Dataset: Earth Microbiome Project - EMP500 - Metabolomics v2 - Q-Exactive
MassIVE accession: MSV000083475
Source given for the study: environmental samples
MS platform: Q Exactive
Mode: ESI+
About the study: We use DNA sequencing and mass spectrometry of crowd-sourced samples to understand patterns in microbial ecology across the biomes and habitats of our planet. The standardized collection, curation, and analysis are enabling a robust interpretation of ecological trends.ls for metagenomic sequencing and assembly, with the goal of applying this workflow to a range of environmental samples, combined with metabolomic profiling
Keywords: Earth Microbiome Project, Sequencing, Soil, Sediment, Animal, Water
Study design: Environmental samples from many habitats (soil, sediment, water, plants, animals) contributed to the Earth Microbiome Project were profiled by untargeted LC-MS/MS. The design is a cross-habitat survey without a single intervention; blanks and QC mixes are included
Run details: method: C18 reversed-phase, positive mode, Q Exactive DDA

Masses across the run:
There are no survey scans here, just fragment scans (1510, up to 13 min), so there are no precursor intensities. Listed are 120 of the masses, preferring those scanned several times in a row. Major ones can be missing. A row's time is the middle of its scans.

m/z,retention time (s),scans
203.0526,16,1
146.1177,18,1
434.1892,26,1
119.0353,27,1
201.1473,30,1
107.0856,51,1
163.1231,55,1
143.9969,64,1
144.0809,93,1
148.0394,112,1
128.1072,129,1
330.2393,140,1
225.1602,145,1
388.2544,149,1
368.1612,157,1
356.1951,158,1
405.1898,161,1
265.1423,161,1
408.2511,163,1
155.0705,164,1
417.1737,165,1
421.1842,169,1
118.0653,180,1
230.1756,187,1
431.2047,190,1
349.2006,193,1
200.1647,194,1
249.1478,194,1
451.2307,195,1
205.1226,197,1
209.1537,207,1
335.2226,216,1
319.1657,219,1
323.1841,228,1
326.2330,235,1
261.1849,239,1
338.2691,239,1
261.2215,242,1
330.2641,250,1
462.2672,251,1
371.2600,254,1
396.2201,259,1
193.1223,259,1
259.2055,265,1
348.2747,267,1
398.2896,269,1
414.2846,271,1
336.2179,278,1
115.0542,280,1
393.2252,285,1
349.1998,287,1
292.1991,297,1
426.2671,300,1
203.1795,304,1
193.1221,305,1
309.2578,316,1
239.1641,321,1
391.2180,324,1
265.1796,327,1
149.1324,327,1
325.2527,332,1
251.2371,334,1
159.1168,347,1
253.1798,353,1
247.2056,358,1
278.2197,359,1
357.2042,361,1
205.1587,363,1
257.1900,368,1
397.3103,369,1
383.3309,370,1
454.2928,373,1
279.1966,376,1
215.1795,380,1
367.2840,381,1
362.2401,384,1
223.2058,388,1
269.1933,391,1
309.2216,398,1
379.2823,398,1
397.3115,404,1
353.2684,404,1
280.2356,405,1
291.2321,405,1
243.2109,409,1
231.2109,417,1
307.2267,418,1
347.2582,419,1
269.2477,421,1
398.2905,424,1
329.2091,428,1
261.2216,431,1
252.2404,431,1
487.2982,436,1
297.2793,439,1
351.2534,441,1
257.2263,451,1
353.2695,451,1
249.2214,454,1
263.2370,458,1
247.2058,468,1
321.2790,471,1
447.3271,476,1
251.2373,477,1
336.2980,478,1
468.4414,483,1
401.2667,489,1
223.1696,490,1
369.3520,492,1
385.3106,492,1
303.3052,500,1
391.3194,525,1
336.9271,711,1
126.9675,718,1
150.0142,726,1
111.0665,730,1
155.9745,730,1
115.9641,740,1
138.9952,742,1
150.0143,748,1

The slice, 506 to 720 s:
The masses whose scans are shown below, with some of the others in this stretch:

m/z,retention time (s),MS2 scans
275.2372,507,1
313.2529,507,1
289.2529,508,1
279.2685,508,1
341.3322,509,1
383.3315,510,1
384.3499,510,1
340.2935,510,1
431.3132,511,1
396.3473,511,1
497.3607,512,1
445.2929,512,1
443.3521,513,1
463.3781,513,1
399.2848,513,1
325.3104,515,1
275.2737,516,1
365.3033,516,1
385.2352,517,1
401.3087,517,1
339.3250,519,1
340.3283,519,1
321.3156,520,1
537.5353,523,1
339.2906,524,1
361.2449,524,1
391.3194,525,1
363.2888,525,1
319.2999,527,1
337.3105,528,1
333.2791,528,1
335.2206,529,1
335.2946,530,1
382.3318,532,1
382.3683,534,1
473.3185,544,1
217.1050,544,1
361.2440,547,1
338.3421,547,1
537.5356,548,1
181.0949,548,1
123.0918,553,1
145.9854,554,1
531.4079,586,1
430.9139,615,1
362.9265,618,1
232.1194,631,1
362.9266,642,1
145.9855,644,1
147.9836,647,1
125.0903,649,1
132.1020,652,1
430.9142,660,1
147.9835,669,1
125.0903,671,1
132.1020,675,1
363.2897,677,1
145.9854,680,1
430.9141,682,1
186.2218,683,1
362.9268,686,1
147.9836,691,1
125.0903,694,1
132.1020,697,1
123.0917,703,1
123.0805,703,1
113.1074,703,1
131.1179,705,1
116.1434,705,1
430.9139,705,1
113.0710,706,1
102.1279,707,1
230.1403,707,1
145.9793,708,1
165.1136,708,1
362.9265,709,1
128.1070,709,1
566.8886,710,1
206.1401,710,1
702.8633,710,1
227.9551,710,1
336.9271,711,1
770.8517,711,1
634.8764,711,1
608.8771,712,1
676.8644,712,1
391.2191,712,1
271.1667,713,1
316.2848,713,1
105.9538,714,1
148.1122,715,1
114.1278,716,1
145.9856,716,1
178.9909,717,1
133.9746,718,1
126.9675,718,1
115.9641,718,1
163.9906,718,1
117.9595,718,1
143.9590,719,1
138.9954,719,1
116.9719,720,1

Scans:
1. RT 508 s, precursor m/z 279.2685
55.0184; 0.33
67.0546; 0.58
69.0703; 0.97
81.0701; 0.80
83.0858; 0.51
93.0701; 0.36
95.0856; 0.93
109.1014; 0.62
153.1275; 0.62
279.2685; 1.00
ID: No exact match. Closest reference: FA 16:1 ([M+H-H2O]+ 237.2213), shifted by +42.0470 (+C3H6). Ion formula C19H35O+. Suggests C3H6 more (longer chain). The link is tentative.
Annotated peaks:
- 279.2685: C19H35O+ precursor
- 153.1275: C10H17O+
- 109.1014: C8H13+
- 95.0856: C7H11+
- 93.0701: C7H9+
- 83.0858: C6H11+
- 81.0701: C6H9+
- 69.0703: C5H9+
- 67.0546: C5H7+

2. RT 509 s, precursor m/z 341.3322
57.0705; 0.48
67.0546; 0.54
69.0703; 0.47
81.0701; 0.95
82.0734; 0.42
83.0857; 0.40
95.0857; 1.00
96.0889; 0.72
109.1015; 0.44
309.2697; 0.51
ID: By mass alone: 109.1015 C8H13+, 95.0857 C7H11+, 83.0857 C6H11+, 81.0701 C6H9+, 69.0703 C5H9+, 67.0546 C5H7+, 57.0705 C4H9+.

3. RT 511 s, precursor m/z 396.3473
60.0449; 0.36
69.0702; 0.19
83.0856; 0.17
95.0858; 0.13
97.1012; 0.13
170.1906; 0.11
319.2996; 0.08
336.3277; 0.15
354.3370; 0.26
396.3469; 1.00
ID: The ion is C24H46NO3+.
Annotated peaks:
- 396.3469: C24H46NO3+ precursor
- 354.3370: C22H44NO2+ (loss of C2H2O)
- 336.3277: C22H42NO+ (loss of C2H4O2)
- 319.2996: C22H39O+ (loss of C2H7NO2)
- 170.1906: C11H24N+
- 97.1012: C7H13+
- 95.0858: C7H11+
- 83.0856: C6H11+
- 69.0702: C5H9+
- 60.0449: C2H6NO+

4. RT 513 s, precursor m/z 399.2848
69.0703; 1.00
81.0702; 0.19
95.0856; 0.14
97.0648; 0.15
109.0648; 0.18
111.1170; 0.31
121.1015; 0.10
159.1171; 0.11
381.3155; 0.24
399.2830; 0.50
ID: Tentative formulas, best first: C21H39N2O5+ 0.31. By mass alone: 111.1170 C8H15+, 109.0648 C7H9O+, 97.0648 C6H9O+, 95.0856 C7H11+, 81.0702 C6H9+, 69.0703 C5H9+.

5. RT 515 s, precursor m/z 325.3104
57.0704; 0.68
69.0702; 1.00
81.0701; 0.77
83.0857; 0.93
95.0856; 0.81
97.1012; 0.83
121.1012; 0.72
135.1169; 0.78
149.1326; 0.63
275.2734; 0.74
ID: The ion is C21H41O2+.
Annotated peaks:
- 275.2734: C20H35+
- 149.1326: C11H17+
- 97.1012: C7H13+
- 95.0856: C7H11+
- 83.0857: C6H11+
- 81.0701: C6H9+
- 69.0702: C5H9+
- 57.0704: C4H9+

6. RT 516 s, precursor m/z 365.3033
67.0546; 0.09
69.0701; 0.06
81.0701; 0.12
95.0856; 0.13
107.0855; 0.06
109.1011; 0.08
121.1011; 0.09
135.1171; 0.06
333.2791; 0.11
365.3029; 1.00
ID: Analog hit: FA 18:1;O methyl ester | [M+H-H2O]+ | delta +70.0419 | +C4H6O. Ion formula C23H41O3+. Treat the relationship as a lead only.
Annotated peaks:
- 365.3029: C23H41O3+ precursor
- 333.2791: C22H37O2+ (loss of CH4O)
- 109.1011: C8H13+
- 107.0855: C8H11+
- 95.0856: C7H11+
- 81.0701: C6H9+
- 69.0701: C5H9+
- 67.0546: C5H7+

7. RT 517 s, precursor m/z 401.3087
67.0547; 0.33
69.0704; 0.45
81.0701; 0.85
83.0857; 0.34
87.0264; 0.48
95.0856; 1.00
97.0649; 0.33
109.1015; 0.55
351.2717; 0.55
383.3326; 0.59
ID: By mass alone: 109.1015 C8H13+, 97.0649 C6H9O+, 95.0856 C7H11+, 83.0857 C6H11+, 81.0701 C6H9+, 69.0704 C5H9+, 67.0547 C5H7+.

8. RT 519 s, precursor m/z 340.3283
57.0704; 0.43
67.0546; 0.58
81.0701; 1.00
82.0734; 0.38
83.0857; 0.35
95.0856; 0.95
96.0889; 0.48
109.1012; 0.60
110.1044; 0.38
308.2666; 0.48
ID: Tentative composition C22H43O2+. What was isolated is the M+1 isotope of that ion.

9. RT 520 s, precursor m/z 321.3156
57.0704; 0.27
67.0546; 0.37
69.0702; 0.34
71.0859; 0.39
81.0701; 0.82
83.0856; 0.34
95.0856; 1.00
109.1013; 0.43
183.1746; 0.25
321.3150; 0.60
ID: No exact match. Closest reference: FA 16:1 ([M+H-H2O]+ 237.2213), shifted by +84.0939 (+C6H12). Ion formula C22H41O+. Reads as C6H12 more (longer chain). The link is tentative.
Annotated peaks:
- 321.3150: C22H41O+ precursor
- 183.1746: C12H23O+
- 109.1013: C8H13+
- 95.0856: C7H11+
- 83.0856: C6H11+
- 81.0701: C6H9+
- 71.0859: C5H11+
- 69.0702: C5H9+
- 67.0546: C5H7+
- 57.0704: C4H9+

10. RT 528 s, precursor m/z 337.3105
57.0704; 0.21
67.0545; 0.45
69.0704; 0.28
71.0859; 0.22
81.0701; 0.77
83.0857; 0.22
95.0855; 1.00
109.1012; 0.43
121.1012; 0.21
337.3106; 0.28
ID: The ion is C22H41O2+.
Annotated peaks:
- 337.3106: C22H41O2+ precursor
- 109.1012: C8H13+
- 95.0855: C7H11+
- 83.0857: C6H11+
- 81.0701: C6H9+
- 71.0859: C5H11+
- 69.0704: C5H9+
- 67.0545: C5H7+
- 57.0704: C4H9+

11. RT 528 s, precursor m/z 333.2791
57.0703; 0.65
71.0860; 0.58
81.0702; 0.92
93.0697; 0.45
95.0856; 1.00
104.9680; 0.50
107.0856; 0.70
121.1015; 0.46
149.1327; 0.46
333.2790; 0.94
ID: The ion is C22H37O2+.
Annotated peaks:
- 333.2790: C22H37O2+ precursor
- 149.1327: C11H17+
- 107.0856: C8H11+
- 95.0856: C7H11+
- 93.0697: C7H9+
- 81.0702: C6H9+
- 71.0860: C5H11+
- 57.0703: C4H9+

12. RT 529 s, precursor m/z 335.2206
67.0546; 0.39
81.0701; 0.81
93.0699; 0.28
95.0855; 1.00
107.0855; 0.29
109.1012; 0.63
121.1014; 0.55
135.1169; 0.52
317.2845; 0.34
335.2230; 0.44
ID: Likely formula C18H32O4 ([M+Na]+, ion C18H32NaO4+).
Annotated peaks:
- 335.2230: C18H32NaO4+ precursor
- 109.1012: C8H13+
- 107.0855: C8H11+
- 95.0855: C7H11+
- 93.0699: C7H9+
- 81.0701: C6H9+
- 67.0546: C5H7+

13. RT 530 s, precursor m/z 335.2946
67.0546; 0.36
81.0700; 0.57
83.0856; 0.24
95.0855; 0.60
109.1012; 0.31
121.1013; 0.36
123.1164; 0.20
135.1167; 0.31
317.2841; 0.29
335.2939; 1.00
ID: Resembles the [M+H-H2O]+ spectrum of FA 18:1 (m/z 265.2526); the precursor differs by +C4H6O. That gives C22H39O2+. Treat the relationship as a lead only.
Annotated peaks:
- 335.2939: C22H39O2+ precursor
- 317.2841: C22H37O+ (loss of H2O)
- 123.1164: C9H15+
- 109.1012: C8H13+
- 95.0855: C7H11+
- 83.0856: C6H11+
- 81.0700: C6H9+
- 67.0546: C5H7+

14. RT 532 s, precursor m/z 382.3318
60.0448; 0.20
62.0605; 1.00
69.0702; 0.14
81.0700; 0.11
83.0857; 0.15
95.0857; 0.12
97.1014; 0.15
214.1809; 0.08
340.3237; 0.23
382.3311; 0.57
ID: The ion is C23H44NO3+.
Annotated peaks:
- 382.3311: C23H44NO3+ precursor
- 214.1809: C12H24NO2+
- 97.1014: C7H13+
- 95.0857: C7H11+
- 83.0857: C6H11+
- 81.0700: C6H9+
- 69.0702: C5H9+
- 62.0605: C2H8NO+
- 60.0448: C2H6NO+

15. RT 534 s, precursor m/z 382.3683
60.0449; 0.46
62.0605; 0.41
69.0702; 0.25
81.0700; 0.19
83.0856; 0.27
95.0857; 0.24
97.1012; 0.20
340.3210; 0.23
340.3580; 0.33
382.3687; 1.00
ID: N-acylethanolamine; NAE 22:1; C24H47NO2; [M+H]+.
Annotated peaks:
- 382.3687: C24H48NO2+ precursor
- 340.3580: C22H46NO+ (loss of C2H2O)
- 340.3210: C21H42NO2+ (loss of C3H6)
- 97.1012: C7H13+
- 95.0857: C7H11+
- 83.0856: C6H11+
- 81.0700: C6H9+
- 69.0702: C5H9+
- 62.0605: C2H8NO+
- 60.0449: C2H6NO+

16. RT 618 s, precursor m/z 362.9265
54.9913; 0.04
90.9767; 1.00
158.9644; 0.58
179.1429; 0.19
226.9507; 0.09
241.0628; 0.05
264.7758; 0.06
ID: Likely salt cluster ion.

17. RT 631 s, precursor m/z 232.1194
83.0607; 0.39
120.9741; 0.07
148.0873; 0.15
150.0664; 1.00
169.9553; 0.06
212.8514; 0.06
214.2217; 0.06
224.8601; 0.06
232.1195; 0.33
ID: Tentative composition C11H14N5O+. This spectrum alone may not be enough to confirm it.
Annotated peaks:
- 232.1195: C11H14N5O+ precursor
- 150.0664: C7H8N3O+ (loss of C4H6N2)
- 148.0873: C8H10N3+ (loss of C3H4N2O)
- 83.0607: C4H7N2+

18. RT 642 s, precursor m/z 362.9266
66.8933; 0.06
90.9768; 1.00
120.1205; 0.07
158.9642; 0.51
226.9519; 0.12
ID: Likely salt cluster ion.

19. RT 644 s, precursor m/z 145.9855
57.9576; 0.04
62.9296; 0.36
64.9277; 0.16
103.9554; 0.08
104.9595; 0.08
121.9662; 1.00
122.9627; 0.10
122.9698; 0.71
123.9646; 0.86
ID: Likely inorganic or metal-containing ion.

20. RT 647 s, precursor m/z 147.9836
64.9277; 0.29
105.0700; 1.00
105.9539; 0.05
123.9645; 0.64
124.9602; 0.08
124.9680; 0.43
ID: Likely inorganic or metal-containing ion.

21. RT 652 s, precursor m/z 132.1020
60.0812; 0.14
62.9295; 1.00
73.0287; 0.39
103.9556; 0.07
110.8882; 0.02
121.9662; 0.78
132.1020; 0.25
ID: Likely formula C6H14NO2 ([M]+, ion C6H14NO2+). Some main peaks are unassigned, so the spectrum may be mixed.

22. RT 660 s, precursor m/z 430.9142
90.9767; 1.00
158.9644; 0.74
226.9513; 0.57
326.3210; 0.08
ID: Likely salt cluster ion.

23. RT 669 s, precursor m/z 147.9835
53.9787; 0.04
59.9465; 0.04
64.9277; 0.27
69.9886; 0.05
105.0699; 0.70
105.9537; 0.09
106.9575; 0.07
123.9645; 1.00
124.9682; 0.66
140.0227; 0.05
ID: Likely inorganic or metal-containing ion.

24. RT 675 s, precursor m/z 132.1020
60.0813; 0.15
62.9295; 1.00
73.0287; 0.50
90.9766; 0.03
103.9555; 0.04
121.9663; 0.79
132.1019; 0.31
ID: Likely formula C6H14NO2 ([M]+, ion C6H14NO2+). Some main peaks are unassigned, so the spectrum may be mixed.

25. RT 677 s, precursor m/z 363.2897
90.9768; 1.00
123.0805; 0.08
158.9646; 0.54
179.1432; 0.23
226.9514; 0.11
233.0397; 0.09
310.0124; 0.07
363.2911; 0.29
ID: The ion is C23H39O3+. A better scan would help confirm this. Some main peaks are unassigned, so the spectrum may be mixed.

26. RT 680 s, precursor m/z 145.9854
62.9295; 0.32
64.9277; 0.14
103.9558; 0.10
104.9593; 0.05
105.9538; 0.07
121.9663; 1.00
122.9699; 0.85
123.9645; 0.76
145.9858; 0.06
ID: Likely inorganic or metal-containing ion.

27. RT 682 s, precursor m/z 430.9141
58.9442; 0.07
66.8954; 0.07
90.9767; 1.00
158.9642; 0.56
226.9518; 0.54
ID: Likely salt cluster ion.

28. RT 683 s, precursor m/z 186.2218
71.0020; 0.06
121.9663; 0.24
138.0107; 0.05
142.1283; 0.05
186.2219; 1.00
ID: Tentative composition C12H28N+.

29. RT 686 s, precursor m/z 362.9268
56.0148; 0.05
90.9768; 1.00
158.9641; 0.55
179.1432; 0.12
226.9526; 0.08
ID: Likely salt cluster ion.

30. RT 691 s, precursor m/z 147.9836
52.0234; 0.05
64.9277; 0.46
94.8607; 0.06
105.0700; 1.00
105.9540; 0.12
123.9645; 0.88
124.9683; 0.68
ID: Likely inorganic or metal-containing ion.

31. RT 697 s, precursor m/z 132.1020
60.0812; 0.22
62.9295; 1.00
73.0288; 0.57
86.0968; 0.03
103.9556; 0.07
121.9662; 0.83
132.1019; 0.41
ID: Likely formula C6H14NO2 ([M]+, ion C6H14NO2+). Some main peaks are unassigned, so the spectrum may be mixed.

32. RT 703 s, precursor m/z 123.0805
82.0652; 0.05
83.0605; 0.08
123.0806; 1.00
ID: Tentative composition C8H11O+. A better scan would help confirm this.

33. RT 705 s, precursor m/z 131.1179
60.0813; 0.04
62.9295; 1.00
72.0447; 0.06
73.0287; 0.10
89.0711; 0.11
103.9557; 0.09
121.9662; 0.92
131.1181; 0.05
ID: Tentative composition C6H15N2O+. Another ion of the same compound would help confirm this. Some main peaks are unassigned, so the spectrum may be mixed.

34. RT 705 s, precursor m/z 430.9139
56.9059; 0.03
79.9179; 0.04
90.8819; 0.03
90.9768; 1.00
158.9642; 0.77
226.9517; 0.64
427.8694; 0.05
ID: Likely salt cluster ion.

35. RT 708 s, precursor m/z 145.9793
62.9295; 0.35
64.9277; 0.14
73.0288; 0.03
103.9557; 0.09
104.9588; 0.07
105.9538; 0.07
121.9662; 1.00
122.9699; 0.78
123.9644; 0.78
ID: Likely inorganic or metal-containing ion.

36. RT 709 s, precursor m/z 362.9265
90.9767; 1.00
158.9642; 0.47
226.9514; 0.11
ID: Likely salt cluster ion.

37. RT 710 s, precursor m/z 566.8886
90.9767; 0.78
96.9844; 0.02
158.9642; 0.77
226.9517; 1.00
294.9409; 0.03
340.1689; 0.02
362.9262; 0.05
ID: Likely salt cluster ion.

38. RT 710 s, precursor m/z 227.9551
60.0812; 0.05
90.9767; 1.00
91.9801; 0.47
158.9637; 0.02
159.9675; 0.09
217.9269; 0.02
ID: Likely inorganic or metal-containing ion.

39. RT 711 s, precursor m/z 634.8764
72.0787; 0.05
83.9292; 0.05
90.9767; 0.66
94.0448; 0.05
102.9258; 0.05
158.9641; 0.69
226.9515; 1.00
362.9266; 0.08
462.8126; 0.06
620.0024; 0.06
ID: Likely salt cluster ion.

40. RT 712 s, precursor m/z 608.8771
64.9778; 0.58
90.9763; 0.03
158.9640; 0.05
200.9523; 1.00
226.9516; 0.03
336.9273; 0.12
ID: Likely inorganic or metal-containing ion.

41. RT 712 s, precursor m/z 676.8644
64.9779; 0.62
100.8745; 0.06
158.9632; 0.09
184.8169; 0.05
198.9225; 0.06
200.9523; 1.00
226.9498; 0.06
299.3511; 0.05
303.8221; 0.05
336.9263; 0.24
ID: Likely inorganic or metal-containing ion.

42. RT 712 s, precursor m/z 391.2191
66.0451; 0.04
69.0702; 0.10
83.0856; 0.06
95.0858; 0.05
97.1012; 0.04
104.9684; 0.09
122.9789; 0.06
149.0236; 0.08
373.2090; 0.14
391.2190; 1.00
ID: Neutral losses: H2O to 373.2090. By mass alone: 97.1012 C7H13+, 95.0858 C7H11+, 83.0856 C6H11+, 69.0702 C5H9+.

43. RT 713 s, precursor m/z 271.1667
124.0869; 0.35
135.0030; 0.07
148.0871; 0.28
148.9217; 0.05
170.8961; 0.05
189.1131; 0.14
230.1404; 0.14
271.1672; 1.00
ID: Tentative composition C14H19N6+.
Annotated peaks:
- 271.1672: C14H19N6+ precursor
- 230.1404: C12H16N5+ (loss of C2H3N)
- 189.1131: C10H13N4+ (loss of C4H6N2)
- 148.0871: C8H10N3+
- 124.0869: C6H10N3+

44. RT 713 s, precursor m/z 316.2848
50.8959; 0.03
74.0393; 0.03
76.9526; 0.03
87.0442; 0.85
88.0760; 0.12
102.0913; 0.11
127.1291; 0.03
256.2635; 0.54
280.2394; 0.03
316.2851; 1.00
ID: Likely formula C18H37NO3 ([M+H]+, ion C18H38NO3+).
Annotated peaks:
- 316.2851: C18H38NO3+ precursor
- 256.2635: C16H34NO+ (loss of C2H4O2)
- 102.0913: C5H12NO+
- 88.0760: C4H10NO+
- 87.0442: C4H7O2+
Structure candidates for C18H37NO3 [M+H]+, most likely first:
- 2-[dodecyl(2-hydroxyethyl)amino]ethyl acetate, CCCCCCCCCCCCN(CCO)CCOC(C)=O, p=0.57
- other, p=0.43

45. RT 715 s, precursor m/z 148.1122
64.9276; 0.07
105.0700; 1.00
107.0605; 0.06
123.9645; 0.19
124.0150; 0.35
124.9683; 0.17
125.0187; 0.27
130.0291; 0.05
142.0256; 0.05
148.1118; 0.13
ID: The ion is C10H14N+. A better scan would help confirm this.
Annotated peaks:
- 148.1118: C10H14N+ precursor
- 105.0700: C8H9+ (loss of C2H5N)

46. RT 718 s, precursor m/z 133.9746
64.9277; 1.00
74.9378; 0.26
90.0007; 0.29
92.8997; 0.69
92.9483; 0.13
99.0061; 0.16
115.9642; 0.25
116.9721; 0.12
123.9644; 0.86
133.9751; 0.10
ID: Likely inorganic or metal-containing ion.

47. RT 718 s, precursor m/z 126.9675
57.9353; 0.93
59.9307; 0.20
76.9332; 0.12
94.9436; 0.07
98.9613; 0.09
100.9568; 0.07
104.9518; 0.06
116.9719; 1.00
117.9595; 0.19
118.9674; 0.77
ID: Likely inorganic or metal-containing ion.

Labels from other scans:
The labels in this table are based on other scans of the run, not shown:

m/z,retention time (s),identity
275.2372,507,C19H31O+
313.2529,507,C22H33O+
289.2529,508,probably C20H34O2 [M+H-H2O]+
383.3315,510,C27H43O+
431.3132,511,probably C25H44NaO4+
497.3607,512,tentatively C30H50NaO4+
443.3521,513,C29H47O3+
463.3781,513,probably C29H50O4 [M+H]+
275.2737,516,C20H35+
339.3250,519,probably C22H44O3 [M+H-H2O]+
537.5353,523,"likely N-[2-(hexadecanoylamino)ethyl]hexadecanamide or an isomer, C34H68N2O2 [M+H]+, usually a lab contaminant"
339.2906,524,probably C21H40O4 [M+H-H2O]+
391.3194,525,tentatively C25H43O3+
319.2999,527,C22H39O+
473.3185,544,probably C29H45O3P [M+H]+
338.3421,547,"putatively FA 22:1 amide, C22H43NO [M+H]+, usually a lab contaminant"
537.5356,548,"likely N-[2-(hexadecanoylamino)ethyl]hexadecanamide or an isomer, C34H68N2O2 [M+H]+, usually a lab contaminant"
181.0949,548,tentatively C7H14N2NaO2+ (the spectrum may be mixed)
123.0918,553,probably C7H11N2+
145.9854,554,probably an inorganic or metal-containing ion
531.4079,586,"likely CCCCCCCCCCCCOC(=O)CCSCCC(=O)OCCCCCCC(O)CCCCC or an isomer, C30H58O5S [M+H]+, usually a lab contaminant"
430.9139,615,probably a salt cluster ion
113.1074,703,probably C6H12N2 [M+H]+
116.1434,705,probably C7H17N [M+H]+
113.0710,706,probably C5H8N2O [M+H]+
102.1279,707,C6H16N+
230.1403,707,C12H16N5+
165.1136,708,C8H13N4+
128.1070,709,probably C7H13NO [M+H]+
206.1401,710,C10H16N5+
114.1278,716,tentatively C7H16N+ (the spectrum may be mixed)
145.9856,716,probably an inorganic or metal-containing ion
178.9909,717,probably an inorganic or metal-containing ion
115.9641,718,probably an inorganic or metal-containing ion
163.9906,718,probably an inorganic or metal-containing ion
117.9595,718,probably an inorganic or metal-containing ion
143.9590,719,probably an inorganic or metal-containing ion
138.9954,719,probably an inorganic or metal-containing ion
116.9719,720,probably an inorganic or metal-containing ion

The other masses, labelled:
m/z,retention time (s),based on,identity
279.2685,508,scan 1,C19H35O+
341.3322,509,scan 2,unknown
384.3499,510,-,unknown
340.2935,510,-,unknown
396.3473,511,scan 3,C24H46NO3+
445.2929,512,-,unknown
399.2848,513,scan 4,unknown
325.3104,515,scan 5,C21H41O2+
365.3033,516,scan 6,C23H41O3+
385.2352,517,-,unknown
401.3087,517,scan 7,unknown
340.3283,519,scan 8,perhaps an isotope peak of C22H43O2+
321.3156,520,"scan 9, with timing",probably [M+H-2H2O]+ of the molecule that gives 339.3250 (C22H44O3)
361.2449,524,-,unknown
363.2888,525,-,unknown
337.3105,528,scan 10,C22H41O2+
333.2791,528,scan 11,C22H37O2+
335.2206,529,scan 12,probably C18H32O4 [M+Na]+
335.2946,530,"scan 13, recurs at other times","C22H39O2+ (perhaps background, or a peak's tail)"
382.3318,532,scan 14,C23H44NO3+
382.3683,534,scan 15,"NAE 22:1, C24H47NO2 [M+H]+"
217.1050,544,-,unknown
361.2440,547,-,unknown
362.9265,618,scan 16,probably a salt cluster ion
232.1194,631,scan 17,tentatively C11H14N5O+
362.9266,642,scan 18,probably a salt cluster ion
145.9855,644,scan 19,probably an inorganic or metal-containing ion
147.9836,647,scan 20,probably an inorganic or metal-containing ion
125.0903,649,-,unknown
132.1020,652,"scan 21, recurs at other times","probably C6H14NO2 [M]+ (the spectrum may be mixed) (perhaps background, or a peak's tail)"
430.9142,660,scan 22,probably a salt cluster ion
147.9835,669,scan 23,probably an inorganic or metal-containing ion
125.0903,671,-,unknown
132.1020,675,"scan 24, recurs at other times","probably C6H14NO2 [M]+ (the spectrum may be mixed) (perhaps background, or a peak's tail)"
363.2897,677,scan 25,probably C23H39O3+ (the spectrum may be mixed)
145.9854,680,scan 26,probably an inorganic or metal-containing ion
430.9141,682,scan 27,probably a salt cluster ion
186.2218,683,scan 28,tentatively C12H28N+
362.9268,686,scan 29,probably a salt cluster ion
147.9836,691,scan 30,probably an inorganic or metal-containing ion
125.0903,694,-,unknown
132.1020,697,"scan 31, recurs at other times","probably C6H14NO2 [M]+ (the spectrum may be mixed) (perhaps background, or a peak's tail)"
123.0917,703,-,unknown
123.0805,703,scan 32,tentatively C8H11O+
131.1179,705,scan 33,tentatively C6H15N2O+ (the spectrum may be mixed)
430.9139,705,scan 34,probably a salt cluster ion
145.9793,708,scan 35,probably an inorganic or metal-containing ion
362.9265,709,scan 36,probably a salt cluster ion
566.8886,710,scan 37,probably a salt cluster ion
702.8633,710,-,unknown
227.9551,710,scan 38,probably an inorganic or metal-containing ion
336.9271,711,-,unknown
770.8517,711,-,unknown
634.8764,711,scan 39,probably a salt cluster ion
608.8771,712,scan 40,probably an inorganic or metal-containing ion
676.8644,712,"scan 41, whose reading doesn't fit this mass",unknown
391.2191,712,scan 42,unknown
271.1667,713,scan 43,tentatively C14H19N6+
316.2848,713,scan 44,probably C18H37NO3 [M+H]+
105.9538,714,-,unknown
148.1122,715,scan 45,probably C10H14N+
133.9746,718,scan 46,probably an inorganic or metal-containing ion
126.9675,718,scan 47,probably an inorganic or metal-containing ion

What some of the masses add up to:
- At 519 s, 2 masses probably come from one molecule, C22H44O3: 339.3250 [M+H-H2O]+ and 321.3156 [M+H-2H2O]+.